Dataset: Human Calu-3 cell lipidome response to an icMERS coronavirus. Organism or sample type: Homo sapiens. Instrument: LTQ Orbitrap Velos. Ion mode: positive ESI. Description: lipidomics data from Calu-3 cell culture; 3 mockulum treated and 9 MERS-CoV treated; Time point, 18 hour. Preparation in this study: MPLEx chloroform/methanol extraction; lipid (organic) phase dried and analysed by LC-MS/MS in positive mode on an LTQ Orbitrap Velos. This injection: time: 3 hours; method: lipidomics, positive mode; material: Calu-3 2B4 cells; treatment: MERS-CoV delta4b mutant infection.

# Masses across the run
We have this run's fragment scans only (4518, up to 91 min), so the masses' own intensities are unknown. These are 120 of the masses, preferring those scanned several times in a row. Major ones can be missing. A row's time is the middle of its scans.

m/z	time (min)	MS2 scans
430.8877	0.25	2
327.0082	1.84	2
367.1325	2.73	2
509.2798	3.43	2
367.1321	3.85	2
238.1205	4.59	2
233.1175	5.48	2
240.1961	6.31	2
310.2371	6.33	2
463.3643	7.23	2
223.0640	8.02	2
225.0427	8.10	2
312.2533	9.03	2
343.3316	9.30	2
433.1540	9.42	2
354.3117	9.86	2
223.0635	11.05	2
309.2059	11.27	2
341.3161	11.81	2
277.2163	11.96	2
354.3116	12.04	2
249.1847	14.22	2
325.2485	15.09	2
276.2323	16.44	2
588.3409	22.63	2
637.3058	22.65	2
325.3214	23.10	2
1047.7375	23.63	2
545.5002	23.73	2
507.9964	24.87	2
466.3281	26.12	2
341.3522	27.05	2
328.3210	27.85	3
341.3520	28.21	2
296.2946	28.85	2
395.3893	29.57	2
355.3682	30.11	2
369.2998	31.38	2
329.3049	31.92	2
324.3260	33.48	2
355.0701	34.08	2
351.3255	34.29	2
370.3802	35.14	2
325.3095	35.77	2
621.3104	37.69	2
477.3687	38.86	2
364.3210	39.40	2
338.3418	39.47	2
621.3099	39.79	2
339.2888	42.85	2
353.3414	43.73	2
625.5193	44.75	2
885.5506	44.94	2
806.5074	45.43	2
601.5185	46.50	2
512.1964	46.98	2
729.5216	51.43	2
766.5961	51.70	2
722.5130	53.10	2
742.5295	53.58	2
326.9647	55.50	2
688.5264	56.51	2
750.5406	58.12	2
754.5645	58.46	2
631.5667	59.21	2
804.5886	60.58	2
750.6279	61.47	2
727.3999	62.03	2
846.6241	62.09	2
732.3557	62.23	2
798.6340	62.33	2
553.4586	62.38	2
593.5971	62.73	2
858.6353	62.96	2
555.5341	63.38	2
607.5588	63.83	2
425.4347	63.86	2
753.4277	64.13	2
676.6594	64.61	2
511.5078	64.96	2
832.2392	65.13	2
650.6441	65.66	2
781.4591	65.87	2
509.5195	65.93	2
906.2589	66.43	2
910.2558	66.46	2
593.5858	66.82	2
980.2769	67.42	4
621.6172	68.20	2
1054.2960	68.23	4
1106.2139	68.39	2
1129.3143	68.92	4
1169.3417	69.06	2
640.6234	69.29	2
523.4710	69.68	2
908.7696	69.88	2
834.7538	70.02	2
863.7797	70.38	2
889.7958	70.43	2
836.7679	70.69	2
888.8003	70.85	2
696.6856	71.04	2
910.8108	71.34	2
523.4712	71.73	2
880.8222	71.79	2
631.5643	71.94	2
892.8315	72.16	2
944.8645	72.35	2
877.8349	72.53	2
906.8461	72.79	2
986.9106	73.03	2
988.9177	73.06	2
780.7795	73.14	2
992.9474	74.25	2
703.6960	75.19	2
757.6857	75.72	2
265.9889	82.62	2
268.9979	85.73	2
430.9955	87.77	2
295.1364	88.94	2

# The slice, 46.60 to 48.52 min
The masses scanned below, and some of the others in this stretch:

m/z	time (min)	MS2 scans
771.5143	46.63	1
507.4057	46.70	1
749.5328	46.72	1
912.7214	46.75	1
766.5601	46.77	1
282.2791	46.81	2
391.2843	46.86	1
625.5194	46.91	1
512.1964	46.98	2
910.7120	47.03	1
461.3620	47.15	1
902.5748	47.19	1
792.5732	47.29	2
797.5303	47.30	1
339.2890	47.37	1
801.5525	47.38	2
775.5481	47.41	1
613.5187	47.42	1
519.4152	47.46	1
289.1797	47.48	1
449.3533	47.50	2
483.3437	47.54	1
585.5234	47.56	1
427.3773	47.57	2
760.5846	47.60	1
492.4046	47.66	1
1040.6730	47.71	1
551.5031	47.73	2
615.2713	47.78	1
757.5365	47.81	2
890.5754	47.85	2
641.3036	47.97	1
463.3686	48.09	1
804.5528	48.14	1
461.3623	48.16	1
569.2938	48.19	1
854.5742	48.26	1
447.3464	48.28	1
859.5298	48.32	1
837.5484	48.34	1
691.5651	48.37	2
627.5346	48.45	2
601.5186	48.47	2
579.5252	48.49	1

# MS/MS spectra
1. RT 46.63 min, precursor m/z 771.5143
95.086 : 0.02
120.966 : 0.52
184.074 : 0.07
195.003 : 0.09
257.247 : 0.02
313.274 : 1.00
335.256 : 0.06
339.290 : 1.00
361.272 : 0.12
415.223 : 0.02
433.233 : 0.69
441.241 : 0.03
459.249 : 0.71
Best ion formula, uncertain: C40H77NaO10P+.
Annotated peaks: 459.249 = C21H41NaO7P+; 433.233 = C19H39NaO7P+; 361.272 = C21H38NaO3+; 339.290 = C21H39O3+; 335.256 = C19H36NaO3+; 313.274 = C19H37O3+; 195.003 = C3H9NaO6P+

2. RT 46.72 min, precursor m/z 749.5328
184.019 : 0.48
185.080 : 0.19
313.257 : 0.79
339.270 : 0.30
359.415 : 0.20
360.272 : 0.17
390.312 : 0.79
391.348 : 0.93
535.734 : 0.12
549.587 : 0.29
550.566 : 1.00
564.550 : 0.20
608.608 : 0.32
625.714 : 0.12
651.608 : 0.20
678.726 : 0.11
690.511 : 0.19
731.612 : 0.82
Best ion formula, uncertain: C40H78O10P+. Another ion of the same compound would help confirm this.

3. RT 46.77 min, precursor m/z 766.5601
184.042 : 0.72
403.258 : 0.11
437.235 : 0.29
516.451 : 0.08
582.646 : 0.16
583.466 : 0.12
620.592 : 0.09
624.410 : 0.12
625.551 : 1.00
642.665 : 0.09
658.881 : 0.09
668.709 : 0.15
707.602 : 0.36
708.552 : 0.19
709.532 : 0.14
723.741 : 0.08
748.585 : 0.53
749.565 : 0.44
Best ion formula, uncertain: C40H81NO10P+. This scan alone may not settle the call.

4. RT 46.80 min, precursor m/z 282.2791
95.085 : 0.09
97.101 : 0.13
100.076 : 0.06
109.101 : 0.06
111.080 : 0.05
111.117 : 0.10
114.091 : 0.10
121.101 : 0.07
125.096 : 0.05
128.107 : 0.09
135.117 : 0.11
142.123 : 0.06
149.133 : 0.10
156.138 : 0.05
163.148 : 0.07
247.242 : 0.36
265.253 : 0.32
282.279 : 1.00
A weak lead: FA 18:1 amide, C18H35NO, [M+H]+.
Annotated peaks: 282.279 = precursor; 265.253 = C18H33O+ (loss of NH3); 247.242 = C18H31+ (loss of H2O + NH3); 156.138 = C9H18NO+; 149.133 = C11H17+; 142.123 = C8H16NO+; 135.117 = C10H15+; 128.107 = C7H14NO+; 125.096 = C8H13O+; 121.101 = C9H13+; 114.091 = C6H12NO+; 111.117 = C8H15+; 111.080 = C7H11O+; 109.101 = C8H13+; 100.076 = C5H10NO+; 97.101 = C7H13+; 95.085 = C7H11+

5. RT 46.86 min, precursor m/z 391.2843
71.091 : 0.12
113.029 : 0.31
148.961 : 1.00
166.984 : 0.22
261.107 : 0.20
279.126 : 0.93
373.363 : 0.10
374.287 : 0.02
Best ion formula, uncertain: C24H39O4+. This scan alone may not settle the call. Some main peaks are unassigned, so the spectrum may be mixed.

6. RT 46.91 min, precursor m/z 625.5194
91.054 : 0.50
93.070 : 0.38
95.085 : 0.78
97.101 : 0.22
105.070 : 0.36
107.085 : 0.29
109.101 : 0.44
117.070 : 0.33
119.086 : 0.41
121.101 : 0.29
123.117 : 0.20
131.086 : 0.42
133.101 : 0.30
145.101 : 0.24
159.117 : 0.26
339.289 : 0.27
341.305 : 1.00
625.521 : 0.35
Best ion formula, uncertain: C41H69O4+.
Annotated peaks: 625.521 = precursor; 341.305 = C21H41O3+; 339.289 = C21H39O3+; 159.117 = C12H15+; 145.101 = C11H13+; 133.101 = C10H13+; 131.086 = C10H11+; 123.117 = C9H15+; 121.101 = C9H13+; 119.086 = C9H11+; 117.070 = C9H9+; 109.101 = C8H13+; 107.085 = C8H11+; 105.070 = C8H9+; 97.101 = C7H13+; 95.085 = C7H11+; 93.070 = C7H9+; 91.054 = C7H7+

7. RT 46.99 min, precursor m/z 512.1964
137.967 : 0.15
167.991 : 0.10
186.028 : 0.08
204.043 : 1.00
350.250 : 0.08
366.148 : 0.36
Composition C20H34NO14+; not identified further. This scan alone may not settle the call.

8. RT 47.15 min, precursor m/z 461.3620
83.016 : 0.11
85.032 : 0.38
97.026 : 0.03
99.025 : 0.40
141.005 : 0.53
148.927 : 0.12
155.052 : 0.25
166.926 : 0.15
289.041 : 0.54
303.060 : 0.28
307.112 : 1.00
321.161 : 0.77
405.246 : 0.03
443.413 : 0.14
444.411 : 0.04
Composition C29H49O4+; not identified further. This scan alone may not settle the call. Some main peaks are unassigned, so the spectrum may be mixed.

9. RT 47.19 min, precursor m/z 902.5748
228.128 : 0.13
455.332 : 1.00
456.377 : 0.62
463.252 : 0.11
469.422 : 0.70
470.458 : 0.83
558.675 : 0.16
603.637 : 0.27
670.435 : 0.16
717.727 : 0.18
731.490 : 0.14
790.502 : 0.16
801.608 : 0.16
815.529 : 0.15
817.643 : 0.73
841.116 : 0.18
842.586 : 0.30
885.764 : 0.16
Best ion formula, uncertain: C47H85NO13P+.

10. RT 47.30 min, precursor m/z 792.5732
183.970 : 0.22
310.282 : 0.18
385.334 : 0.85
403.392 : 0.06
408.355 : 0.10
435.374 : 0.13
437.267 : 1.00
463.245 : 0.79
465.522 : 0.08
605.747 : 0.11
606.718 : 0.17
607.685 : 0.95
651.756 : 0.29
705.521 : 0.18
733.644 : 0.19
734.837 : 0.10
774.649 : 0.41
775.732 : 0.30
Best ion formula, uncertain: C42H83NO10P+.

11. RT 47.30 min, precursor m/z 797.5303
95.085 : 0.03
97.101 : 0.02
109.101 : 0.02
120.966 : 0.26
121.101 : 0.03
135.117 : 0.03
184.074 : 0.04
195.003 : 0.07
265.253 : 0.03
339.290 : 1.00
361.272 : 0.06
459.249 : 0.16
Best ion formula, uncertain: C42H79NaO10P+.
Annotated peaks: 459.249 = C21H41NaO7P+; 361.272 = C21H38NaO3+; 339.290 = C21H39O3+; 195.003 = C3H9NaO6P+

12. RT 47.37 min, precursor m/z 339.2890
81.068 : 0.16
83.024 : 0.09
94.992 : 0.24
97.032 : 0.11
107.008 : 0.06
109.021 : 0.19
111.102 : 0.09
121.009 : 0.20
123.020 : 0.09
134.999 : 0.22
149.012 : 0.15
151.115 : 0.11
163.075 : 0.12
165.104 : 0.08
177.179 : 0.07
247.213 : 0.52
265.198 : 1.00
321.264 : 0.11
Composition C21H39O3+; not identified further. This scan alone may not settle the call.

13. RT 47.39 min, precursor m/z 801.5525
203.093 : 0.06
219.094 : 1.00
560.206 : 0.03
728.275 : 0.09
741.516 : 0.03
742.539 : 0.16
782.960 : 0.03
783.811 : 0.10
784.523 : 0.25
Best ion formula, uncertain: C48H73N4O6+. Another ion of the same compound would help confirm this. Some main peaks are unassigned, so the spectrum may be mixed.

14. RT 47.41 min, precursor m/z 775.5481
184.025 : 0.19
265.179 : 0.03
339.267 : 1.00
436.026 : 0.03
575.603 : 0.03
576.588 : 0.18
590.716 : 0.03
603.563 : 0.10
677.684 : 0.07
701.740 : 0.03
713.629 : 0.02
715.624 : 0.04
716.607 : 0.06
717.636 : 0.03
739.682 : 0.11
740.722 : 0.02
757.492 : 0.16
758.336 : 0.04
Best ion formula, uncertain: C42H80O10P+. This scan alone may not settle the call.
Annotated peaks: 339.267 = C17H40O4P+

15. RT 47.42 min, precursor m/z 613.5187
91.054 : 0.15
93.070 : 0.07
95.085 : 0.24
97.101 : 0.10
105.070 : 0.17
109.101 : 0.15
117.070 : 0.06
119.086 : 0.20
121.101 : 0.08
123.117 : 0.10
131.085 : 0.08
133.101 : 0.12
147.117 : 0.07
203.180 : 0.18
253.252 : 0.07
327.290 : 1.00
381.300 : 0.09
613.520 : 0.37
Best ion formula, uncertain: C40H69O4+.
Annotated peaks: 613.520 = precursor; 381.300 = C23H41O4+; 327.290 = C20H39O3+; 253.252 = C17H33O+; 203.180 = C15H23+; 147.117 = C11H15+; 133.101 = C10H13+; 131.085 = C10H11+; 123.117 = C9H15+; 121.101 = C9H13+; 119.086 = C9H11+; 117.070 = C9H9+; 109.101 = C8H13+; 105.070 = C8H9+; 97.101 = C7H13+; 95.085 = C7H11+; 93.070 = C7H9+; 91.054 = C7H7+

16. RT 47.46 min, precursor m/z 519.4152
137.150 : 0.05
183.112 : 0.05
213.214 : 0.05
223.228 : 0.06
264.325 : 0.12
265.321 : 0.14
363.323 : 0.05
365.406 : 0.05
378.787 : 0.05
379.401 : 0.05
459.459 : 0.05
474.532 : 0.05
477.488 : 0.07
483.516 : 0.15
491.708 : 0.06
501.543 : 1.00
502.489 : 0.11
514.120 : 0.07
Best ion formula, uncertain: C31H55N2O4+. This scan alone may not settle the call. Some main peaks are unassigned, so the spectrum may be mixed.

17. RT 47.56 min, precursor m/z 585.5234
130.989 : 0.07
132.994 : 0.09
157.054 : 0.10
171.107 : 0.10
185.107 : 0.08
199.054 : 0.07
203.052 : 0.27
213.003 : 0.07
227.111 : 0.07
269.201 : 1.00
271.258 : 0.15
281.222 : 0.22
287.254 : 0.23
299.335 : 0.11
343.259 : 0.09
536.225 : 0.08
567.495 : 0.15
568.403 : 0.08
Best ion formula, uncertain: C39H69O3+. This scan alone may not settle the call. Some main peaks are unassigned, so the spectrum may be mixed.

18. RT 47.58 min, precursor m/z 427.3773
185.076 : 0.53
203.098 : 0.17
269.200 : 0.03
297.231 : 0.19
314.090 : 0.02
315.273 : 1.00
Composition C26H51O4+; not identified further. This scan alone may not settle the call. Some main peaks are unassigned, so the spectrum may be mixed.

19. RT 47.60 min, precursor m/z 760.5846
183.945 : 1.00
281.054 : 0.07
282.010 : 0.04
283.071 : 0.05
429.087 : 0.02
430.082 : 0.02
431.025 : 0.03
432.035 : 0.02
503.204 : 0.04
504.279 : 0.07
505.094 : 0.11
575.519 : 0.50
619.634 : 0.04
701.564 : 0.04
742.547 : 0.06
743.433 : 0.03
Best ion formula, uncertain: C42H83NO8P+. This scan alone may not settle the call. Some main peaks are unassigned, so the spectrum may be mixed.

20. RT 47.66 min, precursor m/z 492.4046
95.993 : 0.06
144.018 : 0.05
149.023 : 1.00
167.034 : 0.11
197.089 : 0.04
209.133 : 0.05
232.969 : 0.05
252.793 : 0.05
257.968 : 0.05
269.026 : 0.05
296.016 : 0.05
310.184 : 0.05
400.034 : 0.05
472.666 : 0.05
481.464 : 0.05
Best ion formula, uncertain: C30H54NO4+. Class: Benzene and substituted derivatives.
Candidates for C30H50O4 [M+NH4]+, with the chance of each: Diundecyl phthalate, CCCCCCCCCCCOC(=O)c1ccccc1C(=O)OCCCCCCCCCCC, p=0.10; other, p=0.90
Annotated peaks: 209.133 = C16H17+; 167.034 = C8H7O4+; 149.023 = C8H5O3+

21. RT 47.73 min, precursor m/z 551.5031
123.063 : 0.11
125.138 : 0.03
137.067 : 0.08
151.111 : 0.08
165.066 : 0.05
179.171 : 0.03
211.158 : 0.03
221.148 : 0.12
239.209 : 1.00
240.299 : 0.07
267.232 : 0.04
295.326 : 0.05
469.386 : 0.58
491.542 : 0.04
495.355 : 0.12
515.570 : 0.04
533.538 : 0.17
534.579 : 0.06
Composition C35H67O4+; not identified further. This scan alone may not settle the call.

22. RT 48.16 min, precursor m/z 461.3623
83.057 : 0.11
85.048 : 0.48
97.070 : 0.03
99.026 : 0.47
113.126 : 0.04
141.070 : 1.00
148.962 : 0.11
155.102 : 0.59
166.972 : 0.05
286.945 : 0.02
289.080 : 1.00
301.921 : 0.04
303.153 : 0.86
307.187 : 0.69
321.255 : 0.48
Composition C29H49O4+; not identified further. This scan alone may not settle the call. Some main peaks are unassigned, so the spectrum may be mixed.

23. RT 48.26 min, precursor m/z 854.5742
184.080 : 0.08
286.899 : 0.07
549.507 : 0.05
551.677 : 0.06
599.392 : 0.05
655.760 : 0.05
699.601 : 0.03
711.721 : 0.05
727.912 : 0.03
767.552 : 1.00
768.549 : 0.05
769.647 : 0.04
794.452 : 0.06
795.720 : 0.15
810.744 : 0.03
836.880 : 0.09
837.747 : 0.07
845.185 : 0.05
Best ion formula, uncertain: C43H85NO13P+. This scan alone may not settle the call.

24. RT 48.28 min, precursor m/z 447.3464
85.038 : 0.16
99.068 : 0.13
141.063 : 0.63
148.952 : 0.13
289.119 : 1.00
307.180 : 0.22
Best ion formula, uncertain: C28H47O4+. This scan alone may not settle the call. Some main peaks are unassigned, so the spectrum may be mixed.

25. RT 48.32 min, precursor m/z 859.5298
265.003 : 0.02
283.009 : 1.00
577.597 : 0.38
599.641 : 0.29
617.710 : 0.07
A weak lead: PI 34:1, C43H81O13P, [M+Na]+.
Annotated peaks: 283.009 = C11H7O9+

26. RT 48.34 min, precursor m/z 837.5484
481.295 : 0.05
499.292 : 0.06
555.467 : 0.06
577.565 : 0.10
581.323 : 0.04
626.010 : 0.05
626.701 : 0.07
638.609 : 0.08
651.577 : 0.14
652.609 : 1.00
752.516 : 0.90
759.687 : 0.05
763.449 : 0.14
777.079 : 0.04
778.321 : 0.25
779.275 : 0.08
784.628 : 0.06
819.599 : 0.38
Appears at about the same time as scan 25, and the two masses fit one molecule, C43H81O13P, as [M+Na]+ there and [M+H]+ here. That would make the ion C43H82O13P+.

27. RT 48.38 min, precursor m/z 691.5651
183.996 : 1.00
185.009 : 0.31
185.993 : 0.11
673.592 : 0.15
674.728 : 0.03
Reads as inorganic or metal-containing ion. This scan alone may not settle the call.

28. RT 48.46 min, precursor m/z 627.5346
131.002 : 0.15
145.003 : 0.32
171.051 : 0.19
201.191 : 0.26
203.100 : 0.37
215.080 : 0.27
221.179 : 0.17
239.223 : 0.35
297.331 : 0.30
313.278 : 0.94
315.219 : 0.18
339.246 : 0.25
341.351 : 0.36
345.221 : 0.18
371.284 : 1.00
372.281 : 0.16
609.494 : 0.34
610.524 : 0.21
Composition C41H71O4+; not identified further. This scan alone may not settle the call. Some main peaks are unassigned, so the spectrum may be mixed.

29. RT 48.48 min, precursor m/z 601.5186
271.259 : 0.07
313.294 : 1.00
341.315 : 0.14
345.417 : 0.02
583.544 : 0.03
Composition C39H69O4+; not identified further. This scan alone may not settle the call. Some main peaks are unassigned, so the spectrum may be mixed.

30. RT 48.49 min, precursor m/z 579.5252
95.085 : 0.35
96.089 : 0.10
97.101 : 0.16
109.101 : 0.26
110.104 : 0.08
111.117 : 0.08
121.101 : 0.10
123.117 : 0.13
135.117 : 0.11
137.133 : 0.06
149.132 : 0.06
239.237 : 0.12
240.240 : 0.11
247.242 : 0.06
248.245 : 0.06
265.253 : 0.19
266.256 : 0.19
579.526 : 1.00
By mass alone: 149.132 C11H17+, 137.133 C10H17+, 135.117 C10H15+, 123.117 C9H15+, 121.101 C9H13+, 111.117 C8H15+, 109.101 C8H13+, 97.101 C7H13+, 95.085 C7H11+. Formula: undetermined. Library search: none.

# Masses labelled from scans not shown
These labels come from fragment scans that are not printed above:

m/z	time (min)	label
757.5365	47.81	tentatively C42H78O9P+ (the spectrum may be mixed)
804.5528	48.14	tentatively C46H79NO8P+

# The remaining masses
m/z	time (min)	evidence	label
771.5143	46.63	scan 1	tentatively C40H77NaO10P+
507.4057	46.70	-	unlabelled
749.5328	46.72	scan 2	tentatively C40H78O10P+
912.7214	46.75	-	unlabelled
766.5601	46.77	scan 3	tentatively C40H81NO10P+
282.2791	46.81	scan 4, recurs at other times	tentatively FA 18:1 amide, C18H35NO [M+H]+, usually a lab contaminant (perhaps background, or a peak's tail)
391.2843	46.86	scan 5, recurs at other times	tentatively C24H39O4+ (the spectrum may be mixed) (perhaps background, or a peak's tail)
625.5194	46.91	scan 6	tentatively C41H69O4+
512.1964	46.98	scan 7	probably C20H34NO14+
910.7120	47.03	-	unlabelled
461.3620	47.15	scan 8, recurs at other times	probably C29H49O4+ (the spectrum may be mixed) (perhaps background, or a peak's tail)
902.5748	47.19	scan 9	tentatively C47H85NO13P+
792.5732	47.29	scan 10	tentatively C42H83NO10P+
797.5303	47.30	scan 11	tentatively C42H79NaO10P+
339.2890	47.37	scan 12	probably C21H39O3+
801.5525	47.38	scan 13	tentatively C48H73N4O6+ (the spectrum may be mixed)
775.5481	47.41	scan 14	tentatively C42H80O10P+
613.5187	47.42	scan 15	tentatively C40H69O4+
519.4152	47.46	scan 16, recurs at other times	tentatively C31H55N2O4+ (the spectrum may be mixed) (perhaps background, or a peak's tail)
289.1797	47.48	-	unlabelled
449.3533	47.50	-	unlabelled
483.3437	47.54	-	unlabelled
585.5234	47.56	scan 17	tentatively C39H69O3+ (the spectrum may be mixed)
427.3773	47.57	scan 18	probably C26H51O4+ (the spectrum may be mixed)
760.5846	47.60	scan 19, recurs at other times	tentatively C42H83NO8P+ (the spectrum may be mixed) (perhaps background, or a peak's tail)
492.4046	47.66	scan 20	tentatively C30H54NO4+
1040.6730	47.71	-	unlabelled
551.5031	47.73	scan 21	probably C35H67O4+
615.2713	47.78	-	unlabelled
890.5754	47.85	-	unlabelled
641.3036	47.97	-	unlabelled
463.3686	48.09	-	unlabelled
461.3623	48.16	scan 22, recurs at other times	probably C29H49O4+ (the spectrum may be mixed) (perhaps background, or a peak's tail)
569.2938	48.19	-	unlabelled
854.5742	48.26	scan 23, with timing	probably [M+NH4]+ of the molecule that gives 859.5298 (tentatively PI 34:1)
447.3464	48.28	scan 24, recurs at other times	tentatively C28H47O4+ (the spectrum may be mixed) (perhaps background, or a peak's tail)
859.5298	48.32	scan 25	tentatively PI 34:1, C43H81O13P [M+Na]+
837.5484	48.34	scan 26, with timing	probably [M+H]+ of the molecule that gives 859.5298 (tentatively PI 34:1)
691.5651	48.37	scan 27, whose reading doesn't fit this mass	unlabelled
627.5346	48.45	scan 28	probably C41H71O4+ (the spectrum may be mixed)
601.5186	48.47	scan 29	probably C39H69O4+ (the spectrum may be mixed)
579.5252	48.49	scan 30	unlabelled

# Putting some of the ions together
- At 48.32 min, 3 masses probably come from one molecule, tentatively PI 34:1 (C43H81O13P): 859.5298 [M+Na]+, 837.5484 [M+H]+ and 854.5742 [M+NH4]+.